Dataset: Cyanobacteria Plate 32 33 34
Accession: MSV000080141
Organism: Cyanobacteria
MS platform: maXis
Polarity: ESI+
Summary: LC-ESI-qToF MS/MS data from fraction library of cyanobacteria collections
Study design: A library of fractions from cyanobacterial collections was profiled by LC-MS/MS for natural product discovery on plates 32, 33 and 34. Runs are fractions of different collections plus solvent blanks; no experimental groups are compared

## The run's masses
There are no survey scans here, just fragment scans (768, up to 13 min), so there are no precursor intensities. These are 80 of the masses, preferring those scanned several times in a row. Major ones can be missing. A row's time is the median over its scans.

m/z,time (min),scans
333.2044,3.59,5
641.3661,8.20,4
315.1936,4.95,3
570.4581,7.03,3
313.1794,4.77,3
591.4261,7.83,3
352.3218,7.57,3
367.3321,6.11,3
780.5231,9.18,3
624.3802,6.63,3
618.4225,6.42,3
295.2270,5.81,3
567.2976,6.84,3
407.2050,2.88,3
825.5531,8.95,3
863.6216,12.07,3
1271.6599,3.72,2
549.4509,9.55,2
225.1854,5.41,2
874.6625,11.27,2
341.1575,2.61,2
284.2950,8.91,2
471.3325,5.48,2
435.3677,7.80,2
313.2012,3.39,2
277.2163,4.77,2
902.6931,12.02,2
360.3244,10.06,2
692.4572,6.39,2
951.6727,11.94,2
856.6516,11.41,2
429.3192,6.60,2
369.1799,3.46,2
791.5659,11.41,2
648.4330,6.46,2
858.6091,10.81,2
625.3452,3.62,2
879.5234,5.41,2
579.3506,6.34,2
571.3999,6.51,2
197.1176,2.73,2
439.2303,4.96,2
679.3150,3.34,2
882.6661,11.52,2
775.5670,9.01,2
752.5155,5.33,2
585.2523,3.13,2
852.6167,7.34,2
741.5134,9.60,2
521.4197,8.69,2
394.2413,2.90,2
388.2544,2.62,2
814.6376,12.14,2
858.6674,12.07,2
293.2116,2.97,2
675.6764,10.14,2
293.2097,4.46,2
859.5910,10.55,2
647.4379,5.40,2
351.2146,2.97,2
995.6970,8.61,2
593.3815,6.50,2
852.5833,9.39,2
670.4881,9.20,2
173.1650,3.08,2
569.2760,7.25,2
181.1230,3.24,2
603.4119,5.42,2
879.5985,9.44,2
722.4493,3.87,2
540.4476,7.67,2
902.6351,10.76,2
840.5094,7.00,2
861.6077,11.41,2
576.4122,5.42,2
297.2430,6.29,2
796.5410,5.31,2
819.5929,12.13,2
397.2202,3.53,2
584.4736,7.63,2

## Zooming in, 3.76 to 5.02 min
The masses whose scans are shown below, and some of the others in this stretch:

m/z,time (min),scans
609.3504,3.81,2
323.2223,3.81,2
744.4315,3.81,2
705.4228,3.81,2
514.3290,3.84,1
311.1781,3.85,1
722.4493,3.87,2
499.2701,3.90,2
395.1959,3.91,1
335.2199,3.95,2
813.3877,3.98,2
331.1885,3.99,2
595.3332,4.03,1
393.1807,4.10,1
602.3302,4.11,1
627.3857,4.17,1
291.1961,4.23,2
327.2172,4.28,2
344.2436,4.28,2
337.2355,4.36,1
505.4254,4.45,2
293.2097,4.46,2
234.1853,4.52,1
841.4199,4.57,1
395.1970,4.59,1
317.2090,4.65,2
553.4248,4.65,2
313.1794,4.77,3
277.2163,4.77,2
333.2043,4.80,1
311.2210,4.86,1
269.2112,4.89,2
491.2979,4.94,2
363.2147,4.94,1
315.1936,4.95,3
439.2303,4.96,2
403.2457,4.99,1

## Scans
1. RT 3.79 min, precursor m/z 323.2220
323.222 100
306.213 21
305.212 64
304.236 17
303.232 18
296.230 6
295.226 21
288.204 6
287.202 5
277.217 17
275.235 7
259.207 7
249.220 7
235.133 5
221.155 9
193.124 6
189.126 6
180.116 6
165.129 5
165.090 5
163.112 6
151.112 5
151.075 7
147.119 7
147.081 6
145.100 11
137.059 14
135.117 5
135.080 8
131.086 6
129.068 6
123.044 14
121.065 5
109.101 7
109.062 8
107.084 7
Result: Fragments: 305.212 C19H29O3+, 295.226 C18H31O3+, 277.217 C18H29O2+, 145.100 C11H13+, 137.059 C8H9O2+, 123.044 C7H7O2+. Ion C19H31O4+, likely [M+H]+ of C19H30O4; structure open.

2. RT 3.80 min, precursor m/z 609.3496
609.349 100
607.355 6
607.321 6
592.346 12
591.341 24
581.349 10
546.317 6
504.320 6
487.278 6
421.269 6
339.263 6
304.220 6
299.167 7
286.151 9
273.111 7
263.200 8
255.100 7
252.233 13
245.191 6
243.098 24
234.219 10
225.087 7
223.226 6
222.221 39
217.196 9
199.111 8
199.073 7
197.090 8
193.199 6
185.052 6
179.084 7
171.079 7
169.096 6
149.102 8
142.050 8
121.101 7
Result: Formula candidates: C30H49N4O9+ 0.20. Mass differences fit H2O to 591.341. Low-mass fragments fit 142.050 C6H8NO3+, 121.101 C9H13+.

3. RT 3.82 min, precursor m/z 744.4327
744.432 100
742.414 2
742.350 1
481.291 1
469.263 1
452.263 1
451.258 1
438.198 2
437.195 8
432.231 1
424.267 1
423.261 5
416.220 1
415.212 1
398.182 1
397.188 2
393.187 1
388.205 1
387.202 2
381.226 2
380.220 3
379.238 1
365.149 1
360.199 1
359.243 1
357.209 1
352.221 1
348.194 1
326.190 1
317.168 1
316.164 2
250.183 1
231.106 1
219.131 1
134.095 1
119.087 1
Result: Fragment formulas: 231.106 C6H16N4NaO4+, 134.095 C9H12N+. Tentatively Carmabin B, COc1ccc(CC(C(N)=O)N(C)C(=O)C(C)N(C)C(=O)C(C)NC(=O)C(Cc2ccccc2)N(C)C(=O)C(C)CC(C)CCCCC(C)=O)cc1 or a related isomer (C40H59N5O7, [M+Na]+).
Ranked candidates for C40H59N5O7 [M+Na]+:
  Carmabin B, COc1ccc(CC(C(N)=O)N(C)C(=O)C(C)N(C)C(=O)C(C)NC(=O)C(Cc2ccccc2)N(C)C(=O)C(C)CC(C)CCCCC(C)=O)cc1 (43%)
  other (57%)

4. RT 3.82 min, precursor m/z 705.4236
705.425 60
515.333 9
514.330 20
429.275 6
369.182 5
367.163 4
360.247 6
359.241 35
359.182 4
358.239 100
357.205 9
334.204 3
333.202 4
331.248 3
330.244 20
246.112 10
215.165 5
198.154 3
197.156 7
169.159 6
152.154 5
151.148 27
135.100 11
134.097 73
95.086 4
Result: Fragment formulas: 358.239 C22H32NO3+, 134.097 C9H12N+. Ion C40H57N4O7+, likely [M+H]+ of C40H56N4O7; structure open. Likely class: Carboxylic acids and derivatives.

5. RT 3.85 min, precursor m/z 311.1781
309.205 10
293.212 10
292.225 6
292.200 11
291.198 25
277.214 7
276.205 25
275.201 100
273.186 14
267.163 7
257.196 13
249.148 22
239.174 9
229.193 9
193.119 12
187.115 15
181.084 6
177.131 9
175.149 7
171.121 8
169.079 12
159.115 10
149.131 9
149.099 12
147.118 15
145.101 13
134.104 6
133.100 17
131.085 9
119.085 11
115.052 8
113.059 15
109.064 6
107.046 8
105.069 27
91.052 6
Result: Ion formula probably C18H28ClO2+.

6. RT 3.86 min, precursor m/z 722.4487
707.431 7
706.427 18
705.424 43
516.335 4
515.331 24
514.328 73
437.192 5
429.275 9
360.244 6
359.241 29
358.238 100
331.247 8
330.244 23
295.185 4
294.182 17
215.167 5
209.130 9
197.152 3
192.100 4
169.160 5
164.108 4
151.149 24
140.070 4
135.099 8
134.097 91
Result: Appears at about the same time as scan 3, and the two masses fit one molecule, C40H59N5O7, as [M+Na]+ there and [M+H]+ here. The ion is then C40H60N5O7+.

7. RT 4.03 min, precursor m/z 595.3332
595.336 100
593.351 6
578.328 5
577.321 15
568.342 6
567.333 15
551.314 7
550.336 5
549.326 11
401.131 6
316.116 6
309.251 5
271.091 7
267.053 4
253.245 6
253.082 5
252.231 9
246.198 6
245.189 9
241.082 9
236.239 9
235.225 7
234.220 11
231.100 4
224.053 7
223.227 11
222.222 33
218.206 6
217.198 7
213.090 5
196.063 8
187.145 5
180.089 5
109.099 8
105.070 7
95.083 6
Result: Mass differences fit H2O to 577.321, CH2O2 to 549.326. Low-mass fragments fit 105.070 C8H9+.

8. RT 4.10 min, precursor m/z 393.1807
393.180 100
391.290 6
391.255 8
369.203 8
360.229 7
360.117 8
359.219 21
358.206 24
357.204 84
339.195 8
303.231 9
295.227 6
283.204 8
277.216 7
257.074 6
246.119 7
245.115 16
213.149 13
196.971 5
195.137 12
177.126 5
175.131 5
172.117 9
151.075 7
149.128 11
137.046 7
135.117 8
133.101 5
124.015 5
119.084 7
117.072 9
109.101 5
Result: Fragment formulas: 357.204 C20H30NaO4+, 245.115 C13H18NaO3+, 213.149 C12H21O3+, 195.137 C12H19O2+. Ion formula probably C20H31ClNaO4+.

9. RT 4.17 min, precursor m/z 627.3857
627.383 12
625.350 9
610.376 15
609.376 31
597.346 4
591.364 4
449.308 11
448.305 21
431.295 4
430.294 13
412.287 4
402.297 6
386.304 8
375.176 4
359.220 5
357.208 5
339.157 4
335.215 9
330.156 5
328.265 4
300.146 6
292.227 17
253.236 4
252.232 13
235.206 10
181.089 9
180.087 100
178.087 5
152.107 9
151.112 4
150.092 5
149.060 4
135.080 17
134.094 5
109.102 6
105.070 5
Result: Formula candidates: C32H55N2O10+ 0.27. Mass differences fit H2O to 609.376. Low-mass fragments fit 109.102 C8H13+.

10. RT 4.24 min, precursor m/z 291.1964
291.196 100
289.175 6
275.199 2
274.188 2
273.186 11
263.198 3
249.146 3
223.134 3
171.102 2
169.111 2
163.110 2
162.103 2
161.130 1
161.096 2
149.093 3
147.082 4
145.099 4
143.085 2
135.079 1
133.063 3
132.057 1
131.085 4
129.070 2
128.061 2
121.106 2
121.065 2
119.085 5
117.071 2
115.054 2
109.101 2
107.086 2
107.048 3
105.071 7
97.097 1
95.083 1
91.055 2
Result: Assigned product ions: 273.186 C18H25O2+, 119.085 C9H11+, 105.071 C8H9+. The ion is C18H27O3+.

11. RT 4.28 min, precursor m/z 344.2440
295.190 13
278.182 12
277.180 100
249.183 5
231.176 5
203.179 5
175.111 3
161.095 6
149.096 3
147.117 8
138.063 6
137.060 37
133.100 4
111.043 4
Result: Assigned product ions: 295.190 C17H27O4+, 277.180 C17H25O3+, 203.179 C15H23+, 147.117 C11H15+, 137.060 C8H9O2+, 133.100 C10H13+. Ion C18H34NO5+, likely [M+NH4]+ of C18H30O5; structure open.
Ranked candidates for C18H30O5 [M+NH4]+:
  11-(2-methoxy-3,4-dimethyl-5-oxofuran-2-yl)undecanoic acid, COC1(CCCCCCCCCCC(=O)O)OC(=O)C(C)=C1C (21%)
  COC(=O)CCCCCCCCCCC1(O)OC(=O)C(C)=C1C (5%)
  methyl 13-oxo-13-(2-oxooxolan-3-yl)tridecanoate, COC(=O)CCCCCCCCCCCC(=O)C1CCOC1=O (4%)
  other (70%)

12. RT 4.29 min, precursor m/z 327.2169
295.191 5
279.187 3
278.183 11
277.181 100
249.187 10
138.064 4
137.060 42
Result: Comes out with scan 11, and together they fit one molecule, C18H30O5, as [M+NH4]+ there and [M+H]+ here. The ion is then C18H31O5+.
Ranked candidates for C18H30O5 [M+H]+:
  11-(2-methoxy-3,4-dimethyl-5-oxofuran-2-yl)undecanoic acid, COC1(CCCCCCCCCCC(=O)O)OC(=O)C(C)=C1C (41%)
  COC(=O)CCCCCCCCCCC1(O)OC(=O)C(C)=C1C (11%)
  other (48%)

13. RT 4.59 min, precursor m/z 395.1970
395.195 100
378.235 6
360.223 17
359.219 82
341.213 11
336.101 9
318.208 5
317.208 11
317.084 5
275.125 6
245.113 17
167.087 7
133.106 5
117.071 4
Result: Ion formula probably C20H33ClNaO4+. This scan alone may not settle the call.

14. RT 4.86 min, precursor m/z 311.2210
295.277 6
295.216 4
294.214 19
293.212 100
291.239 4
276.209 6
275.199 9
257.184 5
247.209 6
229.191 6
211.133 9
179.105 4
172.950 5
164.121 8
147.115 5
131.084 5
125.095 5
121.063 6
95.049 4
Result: Ion C18H31O4+, likely [M+H]+ of C18H30O4; structure open.

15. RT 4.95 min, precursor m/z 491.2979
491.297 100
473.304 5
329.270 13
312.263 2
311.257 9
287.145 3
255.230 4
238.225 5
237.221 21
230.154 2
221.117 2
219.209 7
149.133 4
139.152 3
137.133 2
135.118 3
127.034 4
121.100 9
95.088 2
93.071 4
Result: Low-mass fragments fit 149.133 C11H17+, 137.133 C10H17+.

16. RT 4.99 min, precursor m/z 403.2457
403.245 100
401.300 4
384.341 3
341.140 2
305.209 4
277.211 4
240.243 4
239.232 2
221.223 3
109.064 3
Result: Fragment formulas: 305.209 C17H30NaO3+, 109.064 C7H9O+. Ion formula probably C22H36NaO5+.

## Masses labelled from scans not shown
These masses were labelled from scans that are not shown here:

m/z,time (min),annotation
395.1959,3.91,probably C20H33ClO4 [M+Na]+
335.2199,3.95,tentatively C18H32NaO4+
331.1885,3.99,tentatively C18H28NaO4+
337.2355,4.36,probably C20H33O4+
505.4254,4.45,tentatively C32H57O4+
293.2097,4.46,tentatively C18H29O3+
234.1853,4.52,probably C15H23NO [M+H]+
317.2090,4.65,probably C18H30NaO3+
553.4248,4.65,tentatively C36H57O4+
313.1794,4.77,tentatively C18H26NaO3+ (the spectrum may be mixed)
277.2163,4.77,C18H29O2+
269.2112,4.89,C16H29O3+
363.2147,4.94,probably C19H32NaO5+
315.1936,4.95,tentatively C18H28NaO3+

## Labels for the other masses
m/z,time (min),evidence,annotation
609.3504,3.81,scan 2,no label
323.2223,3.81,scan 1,probably C19H30O4 [M+H]+
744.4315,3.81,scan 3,"tentatively Carmabin B or an isomer, C40H59N5O7 [M+Na]+"
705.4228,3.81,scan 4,probably C40H56N4O7 [M+H]+
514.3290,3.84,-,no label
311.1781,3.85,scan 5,tentatively C18H28ClO2+
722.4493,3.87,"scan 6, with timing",probably [M+H]+ of the molecule that gives 744.4315 (tentatively Carmabin B or an isomer)
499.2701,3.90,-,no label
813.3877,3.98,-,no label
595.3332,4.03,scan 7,no label
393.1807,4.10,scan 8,tentatively C20H31ClNaO4+
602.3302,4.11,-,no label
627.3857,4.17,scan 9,no label
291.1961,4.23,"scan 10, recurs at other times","C18H27O3+ (perhaps background, or a peak's tail)"
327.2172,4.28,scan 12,probably C18H30O5 [M+H]+
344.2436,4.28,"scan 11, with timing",probably [M+NH4]+ of the molecule that gives 327.2172 (C18H30O5)
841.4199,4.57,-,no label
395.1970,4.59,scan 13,tentatively C20H33ClNaO4+
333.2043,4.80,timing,probably [M+Na]+ of the molecule that gives 311.2210 (C18H30O4)
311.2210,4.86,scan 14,probably C18H30O4 [M+H]+
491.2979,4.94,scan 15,no label
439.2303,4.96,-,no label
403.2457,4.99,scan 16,tentatively C22H36NaO5+

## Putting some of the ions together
- At 3.81 min, 2 masses probably come from one molecule, tentatively Carmabin B or an isomer (C40H59N5O7): 744.4315 [M+Na]+ and 722.4493 [M+H]+.
- At 4.28 min, 2 masses probably come from one molecule, C18H30O5: 327.2172 [M+H]+ and 344.2436 [M+NH4]+.
- At 4.86 min, 2 masses probably come from one molecule, C18H30O4: 311.2210 [M+H]+ and 333.2043 [M+Na]+.